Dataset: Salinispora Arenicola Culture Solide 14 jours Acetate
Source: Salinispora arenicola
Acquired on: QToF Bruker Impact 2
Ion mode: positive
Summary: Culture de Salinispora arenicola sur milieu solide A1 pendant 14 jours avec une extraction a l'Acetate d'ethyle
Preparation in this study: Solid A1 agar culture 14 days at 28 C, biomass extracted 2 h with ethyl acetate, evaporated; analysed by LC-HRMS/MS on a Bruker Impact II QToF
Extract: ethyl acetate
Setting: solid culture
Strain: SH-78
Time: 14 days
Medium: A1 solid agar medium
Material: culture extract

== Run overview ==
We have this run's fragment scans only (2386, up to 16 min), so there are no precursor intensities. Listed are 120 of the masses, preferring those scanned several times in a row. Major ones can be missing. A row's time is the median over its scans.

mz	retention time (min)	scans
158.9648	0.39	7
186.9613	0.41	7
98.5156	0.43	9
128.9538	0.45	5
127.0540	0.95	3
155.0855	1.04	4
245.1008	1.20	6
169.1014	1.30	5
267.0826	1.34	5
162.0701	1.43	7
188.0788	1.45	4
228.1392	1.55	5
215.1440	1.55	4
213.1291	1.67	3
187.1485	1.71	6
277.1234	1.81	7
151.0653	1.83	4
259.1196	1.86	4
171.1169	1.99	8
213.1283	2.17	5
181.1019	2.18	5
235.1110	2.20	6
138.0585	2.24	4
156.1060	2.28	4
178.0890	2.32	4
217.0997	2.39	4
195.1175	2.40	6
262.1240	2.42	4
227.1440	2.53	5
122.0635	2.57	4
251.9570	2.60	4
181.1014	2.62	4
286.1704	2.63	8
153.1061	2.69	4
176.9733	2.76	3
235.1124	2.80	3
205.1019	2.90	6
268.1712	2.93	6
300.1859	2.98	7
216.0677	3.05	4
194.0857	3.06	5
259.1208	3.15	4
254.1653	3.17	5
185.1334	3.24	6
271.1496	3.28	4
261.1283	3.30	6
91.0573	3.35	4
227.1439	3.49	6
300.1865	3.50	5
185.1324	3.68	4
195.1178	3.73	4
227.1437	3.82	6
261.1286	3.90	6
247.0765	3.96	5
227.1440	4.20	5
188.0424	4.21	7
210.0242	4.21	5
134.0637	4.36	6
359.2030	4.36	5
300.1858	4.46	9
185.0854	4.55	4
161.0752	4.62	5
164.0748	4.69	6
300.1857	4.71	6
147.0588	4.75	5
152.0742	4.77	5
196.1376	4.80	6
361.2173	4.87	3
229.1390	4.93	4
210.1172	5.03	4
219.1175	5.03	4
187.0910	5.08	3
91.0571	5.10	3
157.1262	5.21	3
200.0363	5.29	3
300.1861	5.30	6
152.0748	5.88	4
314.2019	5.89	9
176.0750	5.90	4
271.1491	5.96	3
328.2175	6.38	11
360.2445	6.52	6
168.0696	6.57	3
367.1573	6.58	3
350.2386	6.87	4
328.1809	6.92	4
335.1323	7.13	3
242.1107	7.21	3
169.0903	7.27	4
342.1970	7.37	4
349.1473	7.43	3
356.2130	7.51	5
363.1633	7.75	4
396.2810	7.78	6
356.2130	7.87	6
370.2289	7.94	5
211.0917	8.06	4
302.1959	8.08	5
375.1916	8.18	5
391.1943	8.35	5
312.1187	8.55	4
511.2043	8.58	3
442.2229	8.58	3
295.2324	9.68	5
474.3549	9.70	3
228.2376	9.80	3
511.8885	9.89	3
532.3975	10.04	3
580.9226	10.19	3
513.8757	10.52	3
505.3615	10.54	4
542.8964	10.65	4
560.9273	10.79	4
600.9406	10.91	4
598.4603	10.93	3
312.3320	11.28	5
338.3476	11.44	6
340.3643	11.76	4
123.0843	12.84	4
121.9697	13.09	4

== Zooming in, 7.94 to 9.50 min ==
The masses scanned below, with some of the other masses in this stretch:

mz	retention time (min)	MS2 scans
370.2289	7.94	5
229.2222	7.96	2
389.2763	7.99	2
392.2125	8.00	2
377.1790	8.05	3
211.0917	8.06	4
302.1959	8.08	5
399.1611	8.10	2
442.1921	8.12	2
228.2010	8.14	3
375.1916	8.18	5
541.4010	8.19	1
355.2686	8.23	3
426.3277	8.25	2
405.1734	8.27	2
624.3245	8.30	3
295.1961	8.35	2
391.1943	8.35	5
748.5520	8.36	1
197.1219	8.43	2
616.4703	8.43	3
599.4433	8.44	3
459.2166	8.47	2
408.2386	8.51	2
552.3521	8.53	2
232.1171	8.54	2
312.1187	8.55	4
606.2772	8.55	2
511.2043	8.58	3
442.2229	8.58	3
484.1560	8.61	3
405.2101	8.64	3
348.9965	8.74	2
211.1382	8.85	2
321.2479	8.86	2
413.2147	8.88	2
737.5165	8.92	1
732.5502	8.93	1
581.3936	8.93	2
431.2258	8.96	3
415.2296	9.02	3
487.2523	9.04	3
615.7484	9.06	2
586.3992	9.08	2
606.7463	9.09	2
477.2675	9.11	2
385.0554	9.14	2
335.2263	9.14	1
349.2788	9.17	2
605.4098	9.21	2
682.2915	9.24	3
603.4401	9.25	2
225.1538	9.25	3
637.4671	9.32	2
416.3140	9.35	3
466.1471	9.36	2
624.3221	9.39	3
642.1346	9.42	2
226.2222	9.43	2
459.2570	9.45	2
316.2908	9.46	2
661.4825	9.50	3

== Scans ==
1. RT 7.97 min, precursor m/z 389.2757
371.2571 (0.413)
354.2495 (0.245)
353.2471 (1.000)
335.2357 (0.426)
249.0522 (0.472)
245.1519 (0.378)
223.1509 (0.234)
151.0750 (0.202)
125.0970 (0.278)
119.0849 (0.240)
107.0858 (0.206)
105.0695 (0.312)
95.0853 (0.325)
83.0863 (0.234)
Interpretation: Best ion formula, uncertain: C24H37O4+. Estimated probability 0.80.
Peak formulas, by exact mass: 83.0863 C6H11+; 95.0853 C7H11+; 105.0695 C8H9+; 107.0858 C8H11+; 119.0849 C9H11+; 125.0970 C8H13O+; 151.0750 C9H11O2+; 245.1519 C16H21O2+; 335.2357 C24H31O+; 353.2471 C24H33O2+; 371.2571 C24H35O3+

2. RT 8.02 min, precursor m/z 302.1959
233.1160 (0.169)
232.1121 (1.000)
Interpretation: Best ion formula, uncertain: C22H24N+. Estimated probability 0.78.
Possible structures for C22H24N [M]+ (probability): CCCCC[n+]1ccc(-c2ccccc2)cc1-c1ccccc1 (in silico), p=0.11; none of these, p=0.89
Peak formulas, by exact mass: 232.1121 C17H14N+

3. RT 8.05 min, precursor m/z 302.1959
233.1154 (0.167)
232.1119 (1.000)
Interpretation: Best ion formula, uncertain: C22H24N+. This scan alone may not settle the call. Estimated probability 0.76.
Peak formulas, by exact mass: 232.1119 C17H14N+

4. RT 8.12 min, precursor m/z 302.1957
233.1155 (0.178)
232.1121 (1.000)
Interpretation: Best ion formula, uncertain: C22H24N+. This scan alone may not settle the call. Estimated probability 0.75.
Peak formulas, by exact mass: 232.1121 C17H14N+

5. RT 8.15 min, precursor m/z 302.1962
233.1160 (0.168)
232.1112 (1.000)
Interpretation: Best ion formula, uncertain: C22H24N+. This scan alone may not settle the call. Estimated probability 0.75.
Peak formulas, by exact mass: 232.1112 C17H14N+

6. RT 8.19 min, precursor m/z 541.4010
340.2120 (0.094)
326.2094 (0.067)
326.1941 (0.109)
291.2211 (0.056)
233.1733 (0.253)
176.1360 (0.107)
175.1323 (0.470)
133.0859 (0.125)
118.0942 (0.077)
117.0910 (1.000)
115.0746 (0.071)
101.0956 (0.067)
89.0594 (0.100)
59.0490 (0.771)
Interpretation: [M+H]+ of C27H56O10; a weak lead is PPG (9), CC(O)COC(C)COC(C)COC(C)COC(C)COC(C)COC(C)COC(C)COC(C)CO or something close to it. Estimated probability 0.52.
Possible structures for C27H56O10 [M+H]+ (probability): PPG (9), CC(O)COC(C)COC(C)COC(C)COC(C)COC(C)COC(C)COC(C)COC(C)CO, p=0.37; none of these, p=0.63
Peak formulas, by exact mass: 59.0490 C3H7O+; 89.0594 C4H9O2+; 101.0956 C6H13O+; 115.0746 C6H11O2+; 117.0910 C6H13O2+; 133.0859 C6H13O3+; 175.1323 C9H19O3+; 233.1733 C12H25O4+

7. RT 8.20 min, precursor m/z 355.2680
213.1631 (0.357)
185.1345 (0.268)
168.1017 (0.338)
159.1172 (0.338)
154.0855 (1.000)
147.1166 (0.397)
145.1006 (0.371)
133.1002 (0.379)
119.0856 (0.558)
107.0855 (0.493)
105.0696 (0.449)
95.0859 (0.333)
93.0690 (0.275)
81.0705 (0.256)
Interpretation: Best ion formula, uncertain: C24H35O2+. Estimated probability 0.79.
Peak formulas, by exact mass: 81.0705 C6H9+; 93.0690 C7H9+; 95.0859 C7H11+; 105.0696 C8H9+; 107.0855 C8H11+; 119.0856 C9H11+; 133.1002 C10H13+; 145.1006 C11H13+; 147.1166 C11H15+; 159.1172 C12H15+; 213.1631 C16H21+

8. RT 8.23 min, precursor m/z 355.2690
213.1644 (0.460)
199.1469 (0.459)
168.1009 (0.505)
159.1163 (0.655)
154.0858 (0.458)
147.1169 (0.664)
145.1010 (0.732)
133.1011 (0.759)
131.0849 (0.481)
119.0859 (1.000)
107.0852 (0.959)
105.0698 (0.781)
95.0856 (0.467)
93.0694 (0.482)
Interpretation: Best ion formula, uncertain: C24H35O2+. Estimated probability 0.79.
Peak formulas, by exact mass: 93.0694 C7H9+; 95.0856 C7H11+; 105.0698 C8H9+; 107.0852 C8H11+; 119.0859 C9H11+; 131.0849 C10H11+; 133.1011 C10H13+; 145.1010 C11H13+; 147.1169 C11H15+; 159.1163 C12H15+; 199.1469 C15H19+; 213.1644 C16H21+

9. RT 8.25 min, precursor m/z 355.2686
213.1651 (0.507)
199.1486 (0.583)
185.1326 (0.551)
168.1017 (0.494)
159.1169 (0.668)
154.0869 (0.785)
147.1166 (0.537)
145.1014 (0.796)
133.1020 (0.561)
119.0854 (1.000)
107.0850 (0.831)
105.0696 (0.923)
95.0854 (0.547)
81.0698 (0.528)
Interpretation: Best ion formula, uncertain: C24H35O2+. This scan alone may not settle the call. Estimated probability 0.77.
Peak formulas, by exact mass: 81.0698 C6H9+; 95.0854 C7H11+; 105.0696 C8H9+; 107.0850 C8H11+; 119.0854 C9H11+; 133.1020 C10H13+; 145.1014 C11H13+; 147.1166 C11H15+; 159.1169 C12H15+; 185.1326 C14H17+; 199.1486 C15H19+; 213.1651 C16H21+

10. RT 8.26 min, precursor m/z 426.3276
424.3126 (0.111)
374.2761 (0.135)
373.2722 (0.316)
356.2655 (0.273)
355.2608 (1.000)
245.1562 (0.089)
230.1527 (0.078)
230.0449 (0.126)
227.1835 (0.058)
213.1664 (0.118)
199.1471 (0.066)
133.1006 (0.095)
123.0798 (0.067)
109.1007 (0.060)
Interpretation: cholic acid, CC(CCC(=O)O)C1CCC2C3C(O)CC4CC(O)CCC4(C)C3CC(O)C12C or a close isomer (C24H40O5, [M+NH4]+). Estimated probability 0.94. Class: Steroids and steroid derivatives.
Possible structures for C24H40O5 [M+NH4]+ (probability): cholic acid, CC(CCC(=O)O)C1CCC2C3C(O)CC4CC(O)CCC4(C)C3CC(O)C12C, p=0.43; Muricholic acid, CC(CCC(=O)O)C1CCC2C3C(O)C(O)C4CC(O)CCC4(C)C3CCC12C, p=0.10; CC(CCC(=O)O)C1C(O)CC2C3C(O)CC4CCCCC4(C)C3CC(O)C21C, p=0.07; CC(CCC(=O)O)C1CC(O)C2C3CCC4CC(O)CCC4(C)C3C(O)CC12C, p=0.05; 1,3,12-Trihydroxycholan-24-oic acid, CC(CCC(=O)O)C1CCC2C3CCC4CC(O)CC(O)C4(C)C3CC(O)C12C, p=0.04; none of these, p=0.31
Peak formulas, by exact mass: 109.1007 C8H13+; 123.0798 C8H11O+; 133.1006 C10H13+; 199.1471 C15H19+; 230.1527 C15H20NO+; 355.2608 C24H35O2+; 373.2722 C24H37O3+

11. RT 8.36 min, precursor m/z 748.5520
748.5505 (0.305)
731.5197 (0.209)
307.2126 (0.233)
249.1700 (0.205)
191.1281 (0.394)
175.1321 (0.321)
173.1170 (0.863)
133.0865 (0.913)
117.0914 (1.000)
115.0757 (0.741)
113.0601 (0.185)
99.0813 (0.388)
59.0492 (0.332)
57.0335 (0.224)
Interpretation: Ion C36H78NO14+, likely [M+NH4]+ of C36H74O14; structure open. Estimated probability 0.77.
Peak formulas, by exact mass: 57.0335 C3H5O+; 59.0492 C3H7O+; 99.0813 C6H11O+; 113.0601 C6H9O2+; 115.0757 C6H11O2+; 117.0914 C6H13O2+; 133.0865 C6H13O3+; 173.1170 C9H17O3+; 175.1321 C9H19O3+; 191.1281 C9H19O4+; 249.1700 C12H25O5+; 307.2126 C15H31O6+; 731.5197 C36H75O14+; 748.5505 precursor

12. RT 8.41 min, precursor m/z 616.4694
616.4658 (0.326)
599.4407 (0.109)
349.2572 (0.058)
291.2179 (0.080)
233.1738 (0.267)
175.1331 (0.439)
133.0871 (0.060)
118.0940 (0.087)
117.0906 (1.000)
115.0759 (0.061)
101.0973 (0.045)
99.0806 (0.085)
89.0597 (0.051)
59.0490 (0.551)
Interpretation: [M+NH4]+ of C30H62O11; probably PPG (10), CC(O)COC(C)COC(C)COC(C)COC(C)COC(C)COC(C)COC(C)COC(C)COC(C)CO or a near isomer. Estimated probability 0.88. Class: Organooxygen compounds. This scan alone may not settle the call.
Possible structures for C30H62O11 [M+NH4]+ (probability): PPG (10), CC(O)COC(C)COC(C)COC(C)COC(C)COC(C)COC(C)COC(C)COC(C)COC(C)CO, p=0.43; CC(O)COC(C)COC(C)COC(C)COC(C)COCC(C)OCC(C)OCC(C)OCC(C)OCC(C)O, p=0.09; none of these, p=0.48
Peak formulas, by exact mass: 59.0490 C3H7O+; 89.0597 C4H9O2+; 99.0806 C6H11O+; 115.0759 C6H11O2+; 117.0906 C6H13O2+; 133.0871 C6H13O3+; 175.1331 C9H19O3+; 233.1738 C12H25O4+; 291.2179 C15H31O5+; 599.4407 C30H63O11+; 616.4658 precursor

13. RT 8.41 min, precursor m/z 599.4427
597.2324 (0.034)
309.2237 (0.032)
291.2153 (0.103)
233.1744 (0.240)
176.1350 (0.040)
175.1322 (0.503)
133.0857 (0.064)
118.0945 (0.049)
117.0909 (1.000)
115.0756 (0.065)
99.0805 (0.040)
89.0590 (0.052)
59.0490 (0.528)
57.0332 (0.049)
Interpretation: Comes out with scan 12, and the two masses fit one molecule, C30H62O11, as [M+NH4]+ there and [M+H]+ here. [M+H]+ of C30H62O11; a weak lead is PPG (10), CC(O)COC(C)COC(C)COC(C)COC(C)COC(C)COC(C)COC(C)COC(C)COC(C)CO or something close to it. This ion alone may not settle the call. Estimated probability 0.54.
Peak formulas, by exact mass: 57.0332 C3H5O+; 59.0490 C3H7O+; 89.0590 C4H9O2+; 115.0756 C6H11O2+; 117.0909 C6H13O2+; 133.0857 C6H13O3+; 175.1322 C9H19O3+; 233.1744 C12H25O4+; 291.2153 C15H31O5+

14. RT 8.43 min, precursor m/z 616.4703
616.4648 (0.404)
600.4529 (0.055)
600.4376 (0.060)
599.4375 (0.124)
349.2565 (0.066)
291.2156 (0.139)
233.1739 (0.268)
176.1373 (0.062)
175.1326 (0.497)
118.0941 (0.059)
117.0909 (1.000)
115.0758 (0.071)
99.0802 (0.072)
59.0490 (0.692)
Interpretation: [M+NH4]+ of C30H62O11; probably PPG (10), CC(O)COC(C)COC(C)COC(C)COC(C)COC(C)COC(C)COC(C)COC(C)COC(C)CO or a near isomer. Estimated probability 0.89. Class: Organooxygen compounds.
Possible structures for C30H62O11 [M+NH4]+ (probability): PPG (10), CC(O)COC(C)COC(C)COC(C)COC(C)COC(C)COC(C)COC(C)COC(C)COC(C)CO, p=0.45; CC(O)COC(C)COC(C)COC(C)COC(C)COCC(C)OCC(C)OCC(C)OCC(C)OCC(C)O, p=0.10; none of these, p=0.45
Peak formulas, by exact mass: 59.0490 C3H7O+; 99.0802 C6H11O+; 115.0758 C6H11O2+; 117.0909 C6H13O2+; 175.1326 C9H19O3+; 233.1739 C12H25O4+; 291.2156 C15H31O5+; 599.4375 C30H63O11+; 616.4648 precursor

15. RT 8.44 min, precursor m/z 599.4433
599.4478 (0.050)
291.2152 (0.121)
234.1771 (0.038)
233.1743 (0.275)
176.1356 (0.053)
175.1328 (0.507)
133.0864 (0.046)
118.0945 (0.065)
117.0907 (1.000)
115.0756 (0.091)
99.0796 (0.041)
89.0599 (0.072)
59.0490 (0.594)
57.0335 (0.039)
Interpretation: Elutes with scan 12, and the two masses fit one molecule, C30H62O11, as [M+NH4]+ there and [M+H]+ here. [M+H]+ of C30H62O11; a weak lead is PPG (10), CC(O)COC(C)COC(C)COC(C)COC(C)COC(C)COC(C)COC(C)COC(C)COC(C)CO or something close to it. This ion alone may not settle the call. Estimated probability 0.55.
Peak formulas, by exact mass: 59.0490 C3H7O+; 89.0599 C4H9O2+; 99.0796 C6H11O+; 115.0756 C6H11O2+; 117.0907 C6H13O2+; 133.0864 C6H13O3+; 175.1328 C9H19O3+; 233.1743 C12H25O4+; 291.2152 C15H31O5+

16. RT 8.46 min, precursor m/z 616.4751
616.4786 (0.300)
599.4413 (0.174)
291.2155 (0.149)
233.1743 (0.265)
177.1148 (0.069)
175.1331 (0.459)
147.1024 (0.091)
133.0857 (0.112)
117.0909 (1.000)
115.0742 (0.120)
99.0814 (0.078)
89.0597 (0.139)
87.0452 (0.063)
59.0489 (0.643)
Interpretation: [M+NH4]+ of C30H62O11; probably PPG (10), CC(O)COC(C)COC(C)COC(C)COC(C)COC(C)COC(C)COC(C)COC(C)COC(C)CO or a near isomer. Estimated probability 0.88. Class: Organooxygen compounds. This scan alone may not settle the call.
Possible structures for C30H62O11 [M+NH4]+ (probability): PPG (10), CC(O)COC(C)COC(C)COC(C)COC(C)COC(C)COC(C)COC(C)COC(C)COC(C)CO, p=0.43; CC(O)COC(C)COC(C)COC(C)COC(C)COCC(C)OCC(C)OCC(C)OCC(C)OCC(C)O, p=0.09; none of these, p=0.48
Peak formulas, by exact mass: 59.0489 C3H7O+; 87.0452 C4H7O2+; 89.0597 C4H9O2+; 99.0814 C6H11O+; 115.0742 C6H11O2+; 117.0909 C6H13O2+; 133.0857 C6H13O3+; 147.1024 C7H15O3+; 175.1331 C9H19O3+; 233.1743 C12H25O4+; 291.2155 C15H31O5+

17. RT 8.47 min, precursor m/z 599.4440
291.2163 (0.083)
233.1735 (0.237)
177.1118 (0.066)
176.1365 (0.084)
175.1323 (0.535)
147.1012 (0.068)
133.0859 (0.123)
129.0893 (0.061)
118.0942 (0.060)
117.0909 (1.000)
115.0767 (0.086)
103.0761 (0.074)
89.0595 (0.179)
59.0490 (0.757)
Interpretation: Elutes with scan 12, and together they fit one molecule, C30H62O11, as [M+NH4]+ there and [M+H]+ here. [M+H]+ of C30H62O11; a weak lead is PPG (10), CC(O)COC(C)COC(C)COC(C)COC(C)COC(C)COC(C)COC(C)COC(C)COC(C)CO or something close to it. This ion alone may not settle the call. Estimated probability 0.54.
Peak formulas, by exact mass: 59.0490 C3H7O+; 89.0595 C4H9O2+; 103.0761 C5H11O2+; 117.0909 C6H13O2+; 133.0859 C6H13O3+; 147.1012 C7H15O3+; 175.1323 C9H19O3+; 177.1118 C8H17O4+; 233.1735 C12H25O4+; 291.2163 C15H31O5+

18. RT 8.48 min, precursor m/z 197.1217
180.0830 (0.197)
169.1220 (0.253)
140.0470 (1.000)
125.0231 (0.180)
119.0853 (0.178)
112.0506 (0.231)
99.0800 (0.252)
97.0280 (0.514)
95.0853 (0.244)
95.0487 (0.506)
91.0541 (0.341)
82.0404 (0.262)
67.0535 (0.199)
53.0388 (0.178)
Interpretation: Composition C11H17O3+; not identified further. Estimated probability 0.91.
Peak formulas, by exact mass: 53.0388 C4H5+; 67.0535 C5H7+; 91.0541 C7H7+; 95.0487 C6H7O+; 95.0853 C7H11+; 97.0280 C5H5O2+; 99.0800 C6H11O+; 119.0853 C9H11+; 125.0231 C6H5O3+; 140.0470 C7H8O3+•; 169.1220 C10H17O2+

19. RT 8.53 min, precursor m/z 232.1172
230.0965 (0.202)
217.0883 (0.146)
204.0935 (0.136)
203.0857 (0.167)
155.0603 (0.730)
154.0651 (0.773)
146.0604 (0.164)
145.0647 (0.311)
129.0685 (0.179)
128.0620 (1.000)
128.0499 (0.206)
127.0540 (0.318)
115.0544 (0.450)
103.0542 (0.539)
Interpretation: Ion C17H14N+, likely [M+H]+ of C17H13N; structure open. Estimated probability 0.83.
Peak formulas, by exact mass: 103.0542 C8H7+; 115.0544 C9H7+; 127.0540 C10H7+; 128.0499 C9H6N+; 128.0620 C10H8+•; 154.0651 C11H8N+; 203.0857 C16H11+; 204.0935 C16H12+•; 217.0883 C16H11N+•

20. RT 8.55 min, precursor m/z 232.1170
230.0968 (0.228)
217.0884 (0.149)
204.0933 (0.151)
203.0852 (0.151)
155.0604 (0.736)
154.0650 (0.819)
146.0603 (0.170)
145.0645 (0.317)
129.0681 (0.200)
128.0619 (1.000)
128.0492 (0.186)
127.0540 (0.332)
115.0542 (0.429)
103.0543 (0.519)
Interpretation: Ion C17H14N+, likely [M+H]+ of C17H13N; structure open. Estimated probability 0.83.
Peak formulas, by exact mass: 103.0543 C8H7+; 115.0542 C9H7+; 127.0540 C10H7+; 128.0492 C9H6N+; 128.0619 C10H8+•; 154.0650 C11H8N+; 203.0852 C16H11+; 204.0933 C16H12+•; 217.0884 C16H11N+•

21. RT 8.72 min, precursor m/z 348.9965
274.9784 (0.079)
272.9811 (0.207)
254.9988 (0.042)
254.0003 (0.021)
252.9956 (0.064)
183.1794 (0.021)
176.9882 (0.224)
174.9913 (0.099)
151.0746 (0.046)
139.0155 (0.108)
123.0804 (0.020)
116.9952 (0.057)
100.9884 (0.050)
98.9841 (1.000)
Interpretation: Best ion formula, uncertain: C9H18Cl3NaO4P+.

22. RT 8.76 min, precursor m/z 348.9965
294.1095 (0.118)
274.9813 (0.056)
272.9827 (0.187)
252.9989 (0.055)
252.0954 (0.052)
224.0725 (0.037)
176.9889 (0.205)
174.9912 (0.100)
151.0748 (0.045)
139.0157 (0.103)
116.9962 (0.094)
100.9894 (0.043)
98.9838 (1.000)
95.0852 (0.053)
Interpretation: Best ion formula, uncertain: C9H18Cl3NaO4P+.

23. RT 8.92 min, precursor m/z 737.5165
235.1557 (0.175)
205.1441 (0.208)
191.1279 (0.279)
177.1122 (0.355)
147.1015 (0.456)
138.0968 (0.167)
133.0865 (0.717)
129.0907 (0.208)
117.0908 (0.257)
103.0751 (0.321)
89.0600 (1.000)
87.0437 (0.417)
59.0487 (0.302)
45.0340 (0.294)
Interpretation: Ion C36H74NaO13+, likely [M+Na]+ of C36H74O13; structure open. This ion alone may not settle the call. Estimated probability 0.74.
Peak formulas, by exact mass: 45.0340 C2H5O+; 59.0487 C3H7O+; 87.0437 C4H7O2+; 89.0600 C4H9O2+; 103.0751 C5H11O2+; 117.0908 C6H13O2+; 129.0907 C7H13O2+; 133.0865 C6H13O3+; 147.1015 C7H15O3+; 177.1122 C8H17O4+; 191.1279 C9H19O4+; 205.1441 C10H21O4+; 235.1557 C11H23O5+

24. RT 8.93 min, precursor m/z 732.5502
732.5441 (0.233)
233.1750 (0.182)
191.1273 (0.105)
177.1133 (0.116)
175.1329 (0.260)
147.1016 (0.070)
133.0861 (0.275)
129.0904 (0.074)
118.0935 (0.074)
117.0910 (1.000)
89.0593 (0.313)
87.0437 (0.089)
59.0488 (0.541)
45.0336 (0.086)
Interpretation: Ion C36H78NO13+, likely [M+NH4]+ of C36H74O13; structure open. Estimated probability 0.78. Class: Organooxygen compounds.
Peak formulas, by exact mass: 45.0336 C2H5O+; 59.0488 C3H7O+; 87.0437 C4H7O2+; 89.0593 C4H9O2+; 117.0910 C6H13O2+; 129.0904 C7H13O2+; 133.0861 C6H13O3+; 147.1016 C7H15O3+; 175.1329 C9H19O3+; 177.1133 C8H17O4+; 191.1273 C9H19O4+; 233.1750 C12H25O4+; 732.5441 precursor

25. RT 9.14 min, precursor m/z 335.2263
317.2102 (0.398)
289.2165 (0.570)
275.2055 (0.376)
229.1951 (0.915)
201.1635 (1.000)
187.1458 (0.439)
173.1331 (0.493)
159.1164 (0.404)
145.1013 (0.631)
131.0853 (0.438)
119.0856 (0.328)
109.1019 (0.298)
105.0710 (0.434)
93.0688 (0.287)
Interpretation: Best ion formula, uncertain: C20H31O4+. Estimated probability 0.54.
Peak formulas, by exact mass: 93.0688 C7H9+; 105.0710 C8H9+; 109.1019 C8H13+; 119.0856 C9H11+; 131.0853 C10H11+; 145.1013 C11H13+; 159.1164 C12H15+; 173.1331 C13H17+; 201.1635 C15H21+; 229.1951 C17H25+; 289.2165 C19H29O2+; 317.2102 C20H29O3+

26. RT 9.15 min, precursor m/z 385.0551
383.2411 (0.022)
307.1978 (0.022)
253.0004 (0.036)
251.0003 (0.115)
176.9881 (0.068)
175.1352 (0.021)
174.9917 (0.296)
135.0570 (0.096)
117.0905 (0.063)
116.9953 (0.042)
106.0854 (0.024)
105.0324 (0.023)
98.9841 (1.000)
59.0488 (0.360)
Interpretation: Ion C12H25Cl3O5P+, likely [M+H]+ of C12H24Cl3O5P; structure open. Estimated probability 0.89. Class: Organic phosphoric acids and derivatives.
Possible structures for C12H24Cl3O5P [M+H]+ (probability): CC(CCl)OCC(C)OP(=O)(OC(C)CCl)OC(C)CCl (in silico), p=0.06; 3-(3-chloropropoxy)propyl bis(3-chloropropyl) phosphate, O=P(OCCCCl)(OCCCCl)OCCCOCCCCl, p=0.04; CC(Cl)COC(C)COP(=O)(OCC(C)Cl)OCC(C)Cl (in silico), p=0.03; none of these, p=0.87
Peak formulas, by exact mass: 59.0488 C3H7O+; 117.0905 C6H13O2+

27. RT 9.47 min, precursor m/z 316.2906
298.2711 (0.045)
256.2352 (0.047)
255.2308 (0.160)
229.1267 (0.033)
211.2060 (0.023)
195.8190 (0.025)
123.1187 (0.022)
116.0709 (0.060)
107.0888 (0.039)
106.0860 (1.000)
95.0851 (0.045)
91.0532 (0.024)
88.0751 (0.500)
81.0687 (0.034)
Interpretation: [M+H]+ of C18H37NO3; a weak lead is N,N-bis(2-hydroxyethyl)tetradecanamide, CCCCCCCCCCCCCC(=O)N(CCO)CCO or something close to it. Estimated probability 0.64. Class: Fatty Acyls.
Peak formulas, by exact mass: 88.0751 C4H10NO+; 95.0851 C7H11+; 106.0860 C4H12NO2+; 116.0709 C5H10NO2+; 255.2308 C16H31O2+

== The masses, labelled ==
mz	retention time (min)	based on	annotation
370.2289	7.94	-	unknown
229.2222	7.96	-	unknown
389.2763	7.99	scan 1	tentatively C24H37O4+
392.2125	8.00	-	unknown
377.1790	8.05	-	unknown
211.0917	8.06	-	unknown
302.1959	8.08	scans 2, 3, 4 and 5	tentatively C22H24N+
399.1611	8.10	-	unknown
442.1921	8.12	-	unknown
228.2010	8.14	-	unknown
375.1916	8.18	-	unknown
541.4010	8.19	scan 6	tentatively PPG (9) or an isomer, C27H56O10 [M+H]+, usually a lab contaminant
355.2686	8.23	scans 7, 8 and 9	tentatively C24H35O2+
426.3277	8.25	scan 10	cholic acid or an isomer, C24H40O5 [M+NH4]+
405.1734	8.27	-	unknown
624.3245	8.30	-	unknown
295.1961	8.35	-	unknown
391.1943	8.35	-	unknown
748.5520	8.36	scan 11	probably C36H74O14 [M+NH4]+
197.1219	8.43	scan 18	C11H17O3+
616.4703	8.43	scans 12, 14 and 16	likely PPG (10) or an isomer, C30H62O11 [M+NH4]+, usually a lab contaminant
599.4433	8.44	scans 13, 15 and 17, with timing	probably [M+H]+ of the molecule that gives 616.4703 (likely PPG (10) or an isomer), usually a lab contaminant
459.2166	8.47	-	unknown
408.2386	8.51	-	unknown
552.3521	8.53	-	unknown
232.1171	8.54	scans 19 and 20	probably C17H13N [M+H]+
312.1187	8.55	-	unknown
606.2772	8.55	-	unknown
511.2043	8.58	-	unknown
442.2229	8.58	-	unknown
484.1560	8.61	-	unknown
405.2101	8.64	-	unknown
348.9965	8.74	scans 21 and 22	tentatively C9H18Cl3NaO4P+
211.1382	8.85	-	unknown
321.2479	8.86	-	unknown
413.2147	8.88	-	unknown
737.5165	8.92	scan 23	probably C36H74O13 [M+Na]+
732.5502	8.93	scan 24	probably C36H74O13 [M+NH4]+
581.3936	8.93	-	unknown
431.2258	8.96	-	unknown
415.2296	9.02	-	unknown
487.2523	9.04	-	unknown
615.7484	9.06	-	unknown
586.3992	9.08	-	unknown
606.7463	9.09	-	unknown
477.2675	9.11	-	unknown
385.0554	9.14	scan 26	probably C12H24Cl3O5P [M+H]+
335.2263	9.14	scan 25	tentatively C20H31O4+
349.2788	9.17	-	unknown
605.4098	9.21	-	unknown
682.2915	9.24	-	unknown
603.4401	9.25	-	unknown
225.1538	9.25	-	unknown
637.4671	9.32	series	probably an ethoxylated polymer, in a series 44.026 Da apart in neutral mass
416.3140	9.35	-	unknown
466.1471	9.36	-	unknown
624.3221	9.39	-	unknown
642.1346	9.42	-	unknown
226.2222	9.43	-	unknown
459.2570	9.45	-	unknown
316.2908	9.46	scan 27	tentatively N,N-bis(2-hydroxyethyl)tetradecanamide or an isomer, C18H37NO3 [M+H]+, usually a lab contaminant
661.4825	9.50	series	probably an ethoxylated polymer, in a series 44.026 Da apart in neutral mass

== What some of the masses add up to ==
- At 8.43 min, 2 masses probably come from one molecule, likely PPG (10) or an isomer (C30H62O11), usually a lab contaminant: 616.4703 [M+NH4]+ and 599.4433 [M+H]+.